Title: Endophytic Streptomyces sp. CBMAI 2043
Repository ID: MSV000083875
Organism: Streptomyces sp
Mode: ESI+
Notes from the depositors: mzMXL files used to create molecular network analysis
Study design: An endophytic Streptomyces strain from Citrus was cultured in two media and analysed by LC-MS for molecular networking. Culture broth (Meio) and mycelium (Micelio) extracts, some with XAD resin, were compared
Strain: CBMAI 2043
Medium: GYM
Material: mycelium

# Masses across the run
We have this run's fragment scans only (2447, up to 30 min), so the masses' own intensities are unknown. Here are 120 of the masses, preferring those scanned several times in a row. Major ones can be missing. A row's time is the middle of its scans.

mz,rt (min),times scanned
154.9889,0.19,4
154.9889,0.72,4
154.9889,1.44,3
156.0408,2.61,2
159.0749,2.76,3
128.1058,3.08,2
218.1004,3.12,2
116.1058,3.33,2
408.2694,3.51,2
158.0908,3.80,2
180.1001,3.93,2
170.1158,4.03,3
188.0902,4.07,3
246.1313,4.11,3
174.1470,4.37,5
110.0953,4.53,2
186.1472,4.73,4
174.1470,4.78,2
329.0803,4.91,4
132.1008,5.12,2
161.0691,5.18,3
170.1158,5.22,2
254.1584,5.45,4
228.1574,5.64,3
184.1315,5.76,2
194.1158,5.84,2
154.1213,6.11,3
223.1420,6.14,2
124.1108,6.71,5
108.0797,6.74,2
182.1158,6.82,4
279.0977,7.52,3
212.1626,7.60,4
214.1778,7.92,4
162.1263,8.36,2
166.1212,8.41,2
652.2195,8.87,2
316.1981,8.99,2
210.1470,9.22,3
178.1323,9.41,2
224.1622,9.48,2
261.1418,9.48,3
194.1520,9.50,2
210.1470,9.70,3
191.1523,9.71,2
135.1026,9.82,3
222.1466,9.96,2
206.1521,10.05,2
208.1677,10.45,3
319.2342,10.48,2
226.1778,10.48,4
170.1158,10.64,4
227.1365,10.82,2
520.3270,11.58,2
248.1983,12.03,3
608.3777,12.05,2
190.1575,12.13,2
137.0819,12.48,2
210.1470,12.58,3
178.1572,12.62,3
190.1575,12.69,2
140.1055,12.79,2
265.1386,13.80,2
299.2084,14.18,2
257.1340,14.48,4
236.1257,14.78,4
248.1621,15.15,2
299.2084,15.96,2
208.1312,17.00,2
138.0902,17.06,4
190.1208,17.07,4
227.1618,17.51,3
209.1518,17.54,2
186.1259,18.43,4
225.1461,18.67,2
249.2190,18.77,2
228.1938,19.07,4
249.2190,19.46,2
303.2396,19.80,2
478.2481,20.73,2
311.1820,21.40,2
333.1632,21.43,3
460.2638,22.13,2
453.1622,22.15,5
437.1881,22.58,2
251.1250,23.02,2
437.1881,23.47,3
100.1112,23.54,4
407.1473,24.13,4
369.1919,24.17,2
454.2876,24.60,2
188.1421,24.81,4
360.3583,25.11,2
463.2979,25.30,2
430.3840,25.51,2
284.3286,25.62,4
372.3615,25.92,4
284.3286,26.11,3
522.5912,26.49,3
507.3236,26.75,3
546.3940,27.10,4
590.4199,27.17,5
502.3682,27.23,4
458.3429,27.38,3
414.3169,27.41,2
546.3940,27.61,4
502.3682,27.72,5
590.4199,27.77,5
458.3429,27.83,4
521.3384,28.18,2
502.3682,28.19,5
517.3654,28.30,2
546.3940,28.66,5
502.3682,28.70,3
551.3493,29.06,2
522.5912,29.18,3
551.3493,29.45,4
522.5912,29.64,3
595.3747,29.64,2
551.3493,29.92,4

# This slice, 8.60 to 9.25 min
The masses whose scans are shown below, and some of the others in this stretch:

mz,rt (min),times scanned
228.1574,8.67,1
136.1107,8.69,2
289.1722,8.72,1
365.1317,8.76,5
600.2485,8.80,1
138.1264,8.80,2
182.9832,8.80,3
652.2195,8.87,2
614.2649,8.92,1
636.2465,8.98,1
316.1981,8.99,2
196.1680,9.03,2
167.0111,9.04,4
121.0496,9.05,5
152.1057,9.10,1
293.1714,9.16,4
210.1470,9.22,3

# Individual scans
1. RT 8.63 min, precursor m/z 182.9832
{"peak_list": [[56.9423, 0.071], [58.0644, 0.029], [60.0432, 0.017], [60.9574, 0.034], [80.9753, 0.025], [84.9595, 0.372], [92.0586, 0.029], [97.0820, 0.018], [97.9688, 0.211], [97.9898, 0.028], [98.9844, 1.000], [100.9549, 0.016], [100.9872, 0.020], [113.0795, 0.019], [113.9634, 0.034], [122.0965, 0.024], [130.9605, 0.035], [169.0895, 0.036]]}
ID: Likely inorganic or metal-containing ion.

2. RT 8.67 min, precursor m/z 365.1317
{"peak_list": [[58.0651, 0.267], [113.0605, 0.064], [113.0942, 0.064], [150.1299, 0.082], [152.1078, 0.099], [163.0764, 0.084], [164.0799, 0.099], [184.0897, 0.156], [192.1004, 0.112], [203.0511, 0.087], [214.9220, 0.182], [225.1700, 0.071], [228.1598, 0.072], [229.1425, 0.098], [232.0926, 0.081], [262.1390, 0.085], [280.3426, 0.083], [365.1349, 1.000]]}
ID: Ion formula probably C20H22NaO5+. This scan alone may not settle the call.

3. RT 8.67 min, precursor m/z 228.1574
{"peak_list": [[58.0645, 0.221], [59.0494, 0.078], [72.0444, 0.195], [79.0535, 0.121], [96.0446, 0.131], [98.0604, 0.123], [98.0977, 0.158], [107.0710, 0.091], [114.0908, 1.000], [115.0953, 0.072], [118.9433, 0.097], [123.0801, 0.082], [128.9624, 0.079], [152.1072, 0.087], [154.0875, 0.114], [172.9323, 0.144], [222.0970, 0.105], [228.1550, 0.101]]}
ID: C12H22NO3+; most likely C12H21NO3 as [M+H]+. No structure assigned.
Peaks:
- 58.0645 C3H8N+ loss of C9H14O3
- 59.0494 C3H7O+ loss of C9H15NO2
- 72.0444 C3H6NO+ loss of C9H16O2
- 79.0535 C6H7+ loss of C6H15NO3
- 96.0446 C5H6NO+ loss of C7H16O2
- 98.0604 C5H8NO+ loss of C7H14O2
- 107.0710 C4H11O3+ loss of C8H11N
- 114.0908 C6H12NO+ loss of C6H10O2
- 123.0801 C8H11O+ loss of C4H11NO2
- 152.1072 C9H14NO+ loss of C3H8O2

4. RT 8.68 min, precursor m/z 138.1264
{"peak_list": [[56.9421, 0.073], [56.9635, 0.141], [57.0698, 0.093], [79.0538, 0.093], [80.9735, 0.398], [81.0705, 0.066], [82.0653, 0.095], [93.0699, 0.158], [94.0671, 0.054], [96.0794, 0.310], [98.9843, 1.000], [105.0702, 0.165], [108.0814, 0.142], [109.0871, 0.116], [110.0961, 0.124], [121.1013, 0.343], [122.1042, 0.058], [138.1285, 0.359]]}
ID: C9H16N+; most likely C9H15N as [M+H]+. No structure assigned. Some main peaks are unassigned, so the spectrum may be mixed.

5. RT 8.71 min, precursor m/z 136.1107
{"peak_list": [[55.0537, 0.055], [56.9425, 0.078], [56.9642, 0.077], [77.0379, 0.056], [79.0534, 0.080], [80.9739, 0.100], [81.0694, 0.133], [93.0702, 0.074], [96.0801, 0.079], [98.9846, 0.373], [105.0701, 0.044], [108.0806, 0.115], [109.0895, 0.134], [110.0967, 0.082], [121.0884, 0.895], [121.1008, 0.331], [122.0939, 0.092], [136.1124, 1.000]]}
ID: Composition C9H14N+; not identified further.
Peaks:
- 55.0537 C4H7+ loss of C5H7N
- 77.0379 C6H5+ loss of C3H9N
- 79.0534 C6H7+ loss of C3H7N
- 81.0694 C6H9+ loss of C3H5N
- 93.0702 C7H9+ loss of C2H5N
- 96.0801 C6H10N+ loss of C3H4
- 105.0701 C8H9+ loss of CH5N
- 108.0806 C7H10N+ loss of C2H4
- 110.0967 C7H12N+ loss of C2H2
- 121.0884 C8H11N+•
- 136.1124 C9H14N+ precursor

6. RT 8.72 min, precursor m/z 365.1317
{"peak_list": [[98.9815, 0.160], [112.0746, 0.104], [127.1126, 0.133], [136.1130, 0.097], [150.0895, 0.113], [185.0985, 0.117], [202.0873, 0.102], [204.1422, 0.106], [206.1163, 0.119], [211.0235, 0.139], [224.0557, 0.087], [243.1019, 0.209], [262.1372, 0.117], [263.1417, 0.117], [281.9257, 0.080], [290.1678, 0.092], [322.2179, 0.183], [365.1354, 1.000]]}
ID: Ion formula probably C20H22NaO5+. This scan alone may not settle the call.

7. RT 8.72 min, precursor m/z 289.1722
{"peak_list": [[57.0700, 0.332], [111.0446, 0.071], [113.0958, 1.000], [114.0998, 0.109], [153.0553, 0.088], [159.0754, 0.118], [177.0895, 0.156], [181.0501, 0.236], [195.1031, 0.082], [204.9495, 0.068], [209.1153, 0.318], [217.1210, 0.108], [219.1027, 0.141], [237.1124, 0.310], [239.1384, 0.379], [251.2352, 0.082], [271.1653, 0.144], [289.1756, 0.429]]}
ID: Losses from the precursor: H2O to 271.1653. Fragments with one fitting formula: 57.0700 C4H9+. Formula candidates: C13H25N2O5+ 0.40. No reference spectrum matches.

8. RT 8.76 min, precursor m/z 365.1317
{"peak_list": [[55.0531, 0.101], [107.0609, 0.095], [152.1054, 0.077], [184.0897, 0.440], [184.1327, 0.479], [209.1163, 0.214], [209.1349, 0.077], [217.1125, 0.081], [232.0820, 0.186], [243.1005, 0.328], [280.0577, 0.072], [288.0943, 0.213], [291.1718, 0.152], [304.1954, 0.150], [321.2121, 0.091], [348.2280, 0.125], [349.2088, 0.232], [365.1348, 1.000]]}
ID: Fragments with one fitting formula: 107.0609 C6H7N2+. No formula scored well. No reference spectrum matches.

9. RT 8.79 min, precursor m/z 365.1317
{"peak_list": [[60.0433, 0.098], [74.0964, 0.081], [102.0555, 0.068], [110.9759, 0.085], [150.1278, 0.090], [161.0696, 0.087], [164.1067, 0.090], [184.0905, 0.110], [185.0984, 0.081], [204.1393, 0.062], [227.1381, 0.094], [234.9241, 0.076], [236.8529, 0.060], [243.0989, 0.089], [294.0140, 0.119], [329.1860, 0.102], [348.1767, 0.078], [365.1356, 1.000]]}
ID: Ion formula probably C20H22NaO5+. This scan alone may not settle the call.

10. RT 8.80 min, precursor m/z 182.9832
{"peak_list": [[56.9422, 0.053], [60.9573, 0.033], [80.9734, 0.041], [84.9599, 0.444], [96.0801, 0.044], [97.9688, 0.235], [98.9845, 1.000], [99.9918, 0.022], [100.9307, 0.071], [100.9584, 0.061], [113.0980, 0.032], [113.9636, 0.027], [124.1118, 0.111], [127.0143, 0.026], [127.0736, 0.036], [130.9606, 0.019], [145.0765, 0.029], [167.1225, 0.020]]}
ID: Likely inorganic or metal-containing ion.

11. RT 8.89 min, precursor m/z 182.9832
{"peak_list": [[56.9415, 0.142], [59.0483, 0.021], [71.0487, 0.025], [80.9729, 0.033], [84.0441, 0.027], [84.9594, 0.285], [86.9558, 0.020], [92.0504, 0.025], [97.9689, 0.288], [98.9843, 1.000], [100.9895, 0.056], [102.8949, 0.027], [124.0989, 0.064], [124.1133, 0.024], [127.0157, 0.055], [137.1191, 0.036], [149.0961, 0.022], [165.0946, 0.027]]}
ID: Likely inorganic or metal-containing ion.

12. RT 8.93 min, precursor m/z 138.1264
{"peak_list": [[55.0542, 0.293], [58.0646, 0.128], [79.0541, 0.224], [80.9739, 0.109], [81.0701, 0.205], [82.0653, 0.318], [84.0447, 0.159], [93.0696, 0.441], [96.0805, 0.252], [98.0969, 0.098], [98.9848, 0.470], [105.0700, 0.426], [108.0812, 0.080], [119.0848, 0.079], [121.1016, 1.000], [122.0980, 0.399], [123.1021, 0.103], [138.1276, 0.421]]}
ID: C9H16N+; most likely C9H15N as [M+H]+. No structure assigned.
Peaks:
- 55.0542 C4H7+ loss of C5H9N
- 58.0646 C3H8N+ loss of C6H8
- 79.0541 C6H7+ loss of C3H9N
- 81.0701 C6H9+ loss of C3H7N
- 82.0653 C5H8N+ loss of C4H8
- 93.0696 C7H9+ loss of C2H7N
- 96.0805 C6H10N+ loss of C3H6
- 98.0969 C6H12N+ loss of C3H4
- 108.0812 C7H10N+ loss of C2H6
- 121.1016 C9H13+ loss of NH3
- 138.1276 C9H16N+ precursor

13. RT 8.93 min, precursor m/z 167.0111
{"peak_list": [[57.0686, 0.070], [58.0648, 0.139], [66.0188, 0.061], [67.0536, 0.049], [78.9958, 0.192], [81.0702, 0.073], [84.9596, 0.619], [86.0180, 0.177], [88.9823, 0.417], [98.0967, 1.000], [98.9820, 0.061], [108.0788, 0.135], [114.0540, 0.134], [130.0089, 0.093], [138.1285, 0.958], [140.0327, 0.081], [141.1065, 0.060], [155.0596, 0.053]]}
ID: Likely inorganic or metal-containing ion. This scan alone may not settle the call.

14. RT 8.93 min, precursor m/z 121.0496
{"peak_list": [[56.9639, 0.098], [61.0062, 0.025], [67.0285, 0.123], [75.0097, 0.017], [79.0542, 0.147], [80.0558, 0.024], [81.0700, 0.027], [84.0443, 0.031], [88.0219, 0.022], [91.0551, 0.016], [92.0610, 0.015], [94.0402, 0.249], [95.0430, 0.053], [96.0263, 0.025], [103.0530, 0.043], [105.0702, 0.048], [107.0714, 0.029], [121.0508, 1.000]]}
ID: Composition C5H5N4+; not identified further. This scan alone may not settle the call.

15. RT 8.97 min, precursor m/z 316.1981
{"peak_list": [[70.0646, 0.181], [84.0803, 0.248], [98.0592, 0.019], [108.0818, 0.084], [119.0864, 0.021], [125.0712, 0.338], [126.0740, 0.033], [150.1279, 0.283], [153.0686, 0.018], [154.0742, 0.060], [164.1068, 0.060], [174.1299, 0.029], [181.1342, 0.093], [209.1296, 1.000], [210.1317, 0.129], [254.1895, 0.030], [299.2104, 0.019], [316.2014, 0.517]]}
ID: Fragments with one fitting formula: 150.1279 C10H16N+, 125.0712 C6H9N2O+, 84.0803 C5H10N+, 70.0646 C4H8N+. No formula scored well. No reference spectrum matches.

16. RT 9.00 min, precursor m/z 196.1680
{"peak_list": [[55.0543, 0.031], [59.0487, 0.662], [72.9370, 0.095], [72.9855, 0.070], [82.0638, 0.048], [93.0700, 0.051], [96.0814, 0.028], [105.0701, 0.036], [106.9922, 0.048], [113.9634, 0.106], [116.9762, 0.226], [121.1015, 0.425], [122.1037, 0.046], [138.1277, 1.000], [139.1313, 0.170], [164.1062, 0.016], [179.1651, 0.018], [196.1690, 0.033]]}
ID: C12H22NO+; most likely C12H21NO as [M+H]+. No structure assigned.
Peaks:
- 59.0487 C3H7O+ loss of C9H15N
- 93.0700 C7H9+ loss of C5H13NO
- 121.1015 C9H13+ loss of C3H9NO
- 138.1277 C9H16N+ loss of C3H6O
- 196.1690 C12H22NO+ precursor

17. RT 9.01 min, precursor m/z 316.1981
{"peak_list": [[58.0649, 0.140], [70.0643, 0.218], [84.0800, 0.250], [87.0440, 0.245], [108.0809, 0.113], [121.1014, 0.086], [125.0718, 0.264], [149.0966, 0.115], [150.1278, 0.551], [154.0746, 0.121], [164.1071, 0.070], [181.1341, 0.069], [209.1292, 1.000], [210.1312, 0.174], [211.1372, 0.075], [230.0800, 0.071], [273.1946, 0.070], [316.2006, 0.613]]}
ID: Fragments with one fitting formula: 150.1278 C10H16N+, 149.0966 C10H13O+, 125.0718 C6H9N2O+, 121.1014 C9H13+, 108.0809 C7H10N+, 87.0440 C4H7O2+, 84.0800 C5H10N+, 70.0643 C4H8N+, 58.0649 C3H8N+. No formula scored well. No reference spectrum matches.

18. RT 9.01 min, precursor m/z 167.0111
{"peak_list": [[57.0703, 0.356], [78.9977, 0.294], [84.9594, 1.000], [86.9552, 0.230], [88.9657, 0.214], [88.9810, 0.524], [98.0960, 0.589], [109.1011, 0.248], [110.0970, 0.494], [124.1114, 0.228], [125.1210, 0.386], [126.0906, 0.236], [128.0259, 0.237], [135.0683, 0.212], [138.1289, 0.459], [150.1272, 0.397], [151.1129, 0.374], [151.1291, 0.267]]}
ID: Likely inorganic or metal-containing ion. This scan alone may not settle the call.

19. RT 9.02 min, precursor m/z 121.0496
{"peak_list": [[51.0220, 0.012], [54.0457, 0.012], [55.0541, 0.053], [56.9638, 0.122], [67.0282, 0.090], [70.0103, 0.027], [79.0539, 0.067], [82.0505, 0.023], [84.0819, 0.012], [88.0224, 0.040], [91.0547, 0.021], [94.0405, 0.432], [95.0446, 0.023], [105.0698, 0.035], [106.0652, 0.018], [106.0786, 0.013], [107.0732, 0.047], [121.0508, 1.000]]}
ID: C5H5N4+; most likely C5H4N4 as [M+H]+. No structure assigned. This scan alone may not settle the call.
Peaks:
- 67.0282 C3H3N2+ loss of C2H2N2
- 94.0405 C4H4N3+ loss of HCN
- 121.0508 C5H5N4+ precursor
Candidates for C5H4N4 [M+H]+, with the chance of each:
- Purine, c1ncc2nc[nH]c2n1, p=0.34
- 1H-pyrrolo[2,3-d]imidazol-5-imine, N=C1C=c2[nH]cnc2=N1, p=0.05
- 2-(1H-azirin-2-yl)-1,3,5-triazine, C1=C(c2ncncn2)N1, p=0.04
- 2,4,7,8-tetrazabicyclo[4.2.1]nona-1(8),2,4,6(9)-tetraene, C1=NC=Nc2cc1[nH]n2, p=0.03
- none of these, p=0.54

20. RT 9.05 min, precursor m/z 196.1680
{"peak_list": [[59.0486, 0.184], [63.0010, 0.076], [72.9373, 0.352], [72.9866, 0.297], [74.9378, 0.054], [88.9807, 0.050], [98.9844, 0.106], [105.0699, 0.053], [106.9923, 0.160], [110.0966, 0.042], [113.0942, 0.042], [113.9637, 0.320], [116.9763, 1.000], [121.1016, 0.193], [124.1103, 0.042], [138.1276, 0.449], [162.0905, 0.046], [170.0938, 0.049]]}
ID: Ion formula probably C12H22NO+. The call may need more than this one scan. Some main peaks are unassigned, so the spectrum may be mixed.

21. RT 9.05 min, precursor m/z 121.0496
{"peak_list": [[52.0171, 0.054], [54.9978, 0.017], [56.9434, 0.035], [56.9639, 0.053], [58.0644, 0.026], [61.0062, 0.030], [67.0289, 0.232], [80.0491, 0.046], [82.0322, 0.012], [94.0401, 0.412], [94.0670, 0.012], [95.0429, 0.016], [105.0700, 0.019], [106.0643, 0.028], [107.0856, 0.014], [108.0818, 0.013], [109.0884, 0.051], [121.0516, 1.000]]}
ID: C5H5N4+; most likely C5H4N4 as [M+H]+. No structure assigned. This scan alone may not settle the call.
Peaks:
- 67.0289 C3H3N2+ loss of C2H2N2
- 94.0401 C4H4N3+ loss of HCN
- 121.0516 C5H5N4+ precursor
Candidates for C5H4N4 [M+H]+, with the chance of each:
- Purine, c1ncc2nc[nH]c2n1, p=0.34
- 1H-pyrrolo[2,3-d]imidazol-5-imine, N=C1C=c2[nH]cnc2=N1, p=0.05
- 2-(1H-azirin-2-yl)-1,3,5-triazine, C1=C(c2ncncn2)N1, p=0.04
- 2,4,7,8-tetrazabicyclo[4.2.1]nona-1(8),2,4,6(9)-tetraene, C1=NC=Nc2cc1[nH]n2, p=0.03
- none of these, p=0.54

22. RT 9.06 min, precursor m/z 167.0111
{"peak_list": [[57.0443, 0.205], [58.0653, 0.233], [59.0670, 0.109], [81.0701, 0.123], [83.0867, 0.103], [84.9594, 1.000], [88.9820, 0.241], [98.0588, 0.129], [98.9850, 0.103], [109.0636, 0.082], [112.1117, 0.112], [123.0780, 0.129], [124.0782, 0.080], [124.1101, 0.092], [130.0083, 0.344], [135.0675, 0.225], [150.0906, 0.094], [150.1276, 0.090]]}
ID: Likely inorganic or metal-containing ion. This scan alone may not settle the call.

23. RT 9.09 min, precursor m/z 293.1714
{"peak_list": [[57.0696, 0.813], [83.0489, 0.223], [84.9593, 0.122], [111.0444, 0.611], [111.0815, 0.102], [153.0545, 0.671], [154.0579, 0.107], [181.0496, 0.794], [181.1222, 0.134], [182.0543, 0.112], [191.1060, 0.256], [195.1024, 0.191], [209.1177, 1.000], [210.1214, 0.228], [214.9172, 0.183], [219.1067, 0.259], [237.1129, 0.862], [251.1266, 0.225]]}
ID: Ion formula probably C17H25O4+. This scan alone may not settle the call.
Peaks:
- 57.0696 C4H9+
- 83.0489 C5H7O+
- 111.0444 C6H7O2+ loss of C11H18O2
- 153.0545 C8H9O3+ loss of C9H16O
- 181.0496 C9H9O4+ loss of C8H16
- 181.1222 C11H17O2+ loss of C6H8O2
- 191.1060 C12H15O2+ loss of C5H10O2
- 195.1024 C11H15O3+ loss of C6H10O
- 209.1177 C12H17O3+ loss of C5H8O
- 237.1129 C13H17O4+ loss of C4H8
- 251.1266 C14H19O4+ loss of C3H6

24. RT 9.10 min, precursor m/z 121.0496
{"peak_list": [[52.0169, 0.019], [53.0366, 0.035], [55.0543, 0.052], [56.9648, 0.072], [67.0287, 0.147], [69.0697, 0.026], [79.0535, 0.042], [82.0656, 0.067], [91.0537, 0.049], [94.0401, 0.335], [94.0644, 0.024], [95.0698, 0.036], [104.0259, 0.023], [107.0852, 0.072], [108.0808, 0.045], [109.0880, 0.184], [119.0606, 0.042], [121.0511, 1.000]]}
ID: C5H5N4+; most likely C5H4N4 as [M+H]+. No structure assigned.

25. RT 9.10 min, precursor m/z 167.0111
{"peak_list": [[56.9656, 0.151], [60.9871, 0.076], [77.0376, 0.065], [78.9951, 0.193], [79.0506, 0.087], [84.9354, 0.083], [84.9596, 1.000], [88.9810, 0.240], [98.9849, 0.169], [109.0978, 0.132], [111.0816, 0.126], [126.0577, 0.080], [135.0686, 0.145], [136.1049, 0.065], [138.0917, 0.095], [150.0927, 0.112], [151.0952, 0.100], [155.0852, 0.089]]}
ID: Likely inorganic or metal-containing ion. This scan alone may not settle the call.

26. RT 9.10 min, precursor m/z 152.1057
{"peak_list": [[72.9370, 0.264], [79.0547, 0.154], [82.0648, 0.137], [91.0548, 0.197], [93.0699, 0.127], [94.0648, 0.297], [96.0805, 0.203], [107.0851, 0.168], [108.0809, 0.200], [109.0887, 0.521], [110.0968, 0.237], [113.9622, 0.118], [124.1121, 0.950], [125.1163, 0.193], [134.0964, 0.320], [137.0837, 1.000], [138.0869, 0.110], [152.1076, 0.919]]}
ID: Composition C9H14NO+; not identified further.
Peaks:
- 79.0547 C6H7+ loss of C3H7NO
- 82.0648 C5H8N+ loss of C4H6O
- 91.0548 C7H7+ loss of C2H7NO
- 93.0699 C7H9+ loss of C2H5NO
- 94.0648 C6H8N+ loss of C3H6O
- 96.0805 C6H10N+ loss of C3H4O
- 107.0851 C8H11+ loss of CH3NO
- 108.0809 C7H10N+ loss of C2H4O
- 110.0968 C7H12N+ loss of C2H2O
- 124.1121 C8H14N+ loss of CO
- 134.0964 C9H12N+ loss of H2O
- 137.0837 C8H11NO+•
- 152.1076 C9H14NO+ precursor

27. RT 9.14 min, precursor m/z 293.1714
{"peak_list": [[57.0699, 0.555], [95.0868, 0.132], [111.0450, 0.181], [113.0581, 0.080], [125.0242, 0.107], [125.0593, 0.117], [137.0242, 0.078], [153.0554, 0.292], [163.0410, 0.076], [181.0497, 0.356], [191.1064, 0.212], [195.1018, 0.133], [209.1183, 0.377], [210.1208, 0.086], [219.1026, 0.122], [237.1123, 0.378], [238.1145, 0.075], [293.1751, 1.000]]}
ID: Ion formula probably C17H25O4+. This scan alone may not settle the call.
Peaks:
- 57.0699 C4H9+
- 111.0450 C6H7O2+ loss of C11H18O2
- 125.0242 C6H5O3+ loss of C11H20O
- 125.0593 C7H9O2+ loss of C10H16O2
- 137.0242 C7H5O3+ loss of C10H20O
- 153.0554 C8H9O3+ loss of C9H16O
- 181.0497 C9H9O4+ loss of C8H16
- 191.1064 C12H15O2+ loss of C5H10O2
- 195.1018 C11H15O3+ loss of C6H10O
- 209.1183 C12H17O3+ loss of C5H8O
- 219.1026 C13H15O3+ loss of C4H10O
- 237.1123 C13H17O4+ loss of C4H8
- 293.1751 C17H25O4+ precursor

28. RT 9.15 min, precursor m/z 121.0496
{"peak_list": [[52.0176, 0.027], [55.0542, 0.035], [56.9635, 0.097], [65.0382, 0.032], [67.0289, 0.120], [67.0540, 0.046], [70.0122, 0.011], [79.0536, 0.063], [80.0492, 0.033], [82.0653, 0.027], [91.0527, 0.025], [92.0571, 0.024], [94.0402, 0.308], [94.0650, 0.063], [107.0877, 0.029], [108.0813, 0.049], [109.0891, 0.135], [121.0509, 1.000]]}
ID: C5H5N4+; most likely C5H4N4 as [M+H]+. No structure assigned.

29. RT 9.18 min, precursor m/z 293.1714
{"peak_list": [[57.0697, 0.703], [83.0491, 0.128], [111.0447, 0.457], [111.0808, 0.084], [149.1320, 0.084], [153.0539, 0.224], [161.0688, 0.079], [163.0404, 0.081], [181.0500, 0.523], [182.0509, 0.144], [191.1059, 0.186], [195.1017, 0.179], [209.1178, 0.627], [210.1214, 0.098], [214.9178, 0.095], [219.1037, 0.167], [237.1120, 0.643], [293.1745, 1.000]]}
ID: Ion formula probably C17H25O4+. This scan alone may not settle the call.
Peaks:
- 57.0697 C4H9+
- 83.0491 C5H7O+
- 111.0447 C6H7O2+ loss of C11H18O2
- 111.0808 C7H11O+ loss of C10H14O3
- 149.1320 C11H17+ loss of C6H8O4
- 153.0539 C8H9O3+ loss of C9H16O
- 181.0500 C9H9O4+ loss of C8H16
- 191.1059 C12H15O2+ loss of C5H10O2
- 195.1017 C11H15O3+ loss of C6H10O
- 209.1178 C12H17O3+ loss of C5H8O
- 237.1120 C13H17O4+ loss of C4H8
- 293.1745 C17H25O4+ precursor

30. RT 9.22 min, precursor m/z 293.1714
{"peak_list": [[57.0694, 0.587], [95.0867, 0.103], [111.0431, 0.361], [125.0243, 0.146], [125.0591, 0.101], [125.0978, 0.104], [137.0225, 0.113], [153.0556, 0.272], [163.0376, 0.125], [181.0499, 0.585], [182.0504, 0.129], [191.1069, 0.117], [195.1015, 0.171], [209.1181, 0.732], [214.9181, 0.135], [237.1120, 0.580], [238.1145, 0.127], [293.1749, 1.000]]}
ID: Ion formula probably C17H25O4+. This scan alone may not settle the call.
Peaks:
- 57.0694 C4H9+
- 125.0243 C6H5O3+ loss of C11H20O
- 125.0591 C7H9O2+ loss of C10H16O2
- 137.0225 C7H5O3+ loss of C10H20O
- 153.0556 C8H9O3+ loss of C9H16O
- 181.0499 C9H9O4+ loss of C8H16
- 191.1069 C12H15O2+ loss of C5H10O2
- 195.1015 C11H15O3+ loss of C6H10O
- 209.1181 C12H17O3+ loss of C5H8O
- 237.1120 C13H17O4+ loss of C4H8
- 293.1749 C17H25O4+ precursor

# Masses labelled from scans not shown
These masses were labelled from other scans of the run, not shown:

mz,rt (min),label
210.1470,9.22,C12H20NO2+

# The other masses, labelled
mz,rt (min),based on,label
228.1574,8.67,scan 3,probably C12H21NO3 [M+H]+
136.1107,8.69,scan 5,C9H14N+
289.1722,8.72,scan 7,unassigned
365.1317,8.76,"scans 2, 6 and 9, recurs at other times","tentatively C20H22NaO5+ (perhaps background, or a peak's tail)"
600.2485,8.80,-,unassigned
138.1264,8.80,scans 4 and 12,probably C9H15N [M+H]+ (the spectrum may be mixed)
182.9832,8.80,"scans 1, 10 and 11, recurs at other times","probably an inorganic or metal-containing ion (perhaps background, or a peak's tail)"
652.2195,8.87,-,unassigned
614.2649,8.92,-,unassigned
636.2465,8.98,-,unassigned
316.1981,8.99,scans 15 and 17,unassigned
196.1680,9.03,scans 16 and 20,probably C12H21NO [M+H]+
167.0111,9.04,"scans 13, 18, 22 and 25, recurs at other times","probably an inorganic or metal-containing ion (perhaps background, or a peak's tail)"
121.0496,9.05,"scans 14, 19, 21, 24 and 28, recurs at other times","probably C5H4N4 [M+H]+ (perhaps background, or a peak's tail)"
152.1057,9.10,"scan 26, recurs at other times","C9H14NO+ (perhaps background, or a peak's tail)"
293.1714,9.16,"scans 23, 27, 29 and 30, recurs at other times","tentatively C17H25O4+ (perhaps background, or a peak's tail)"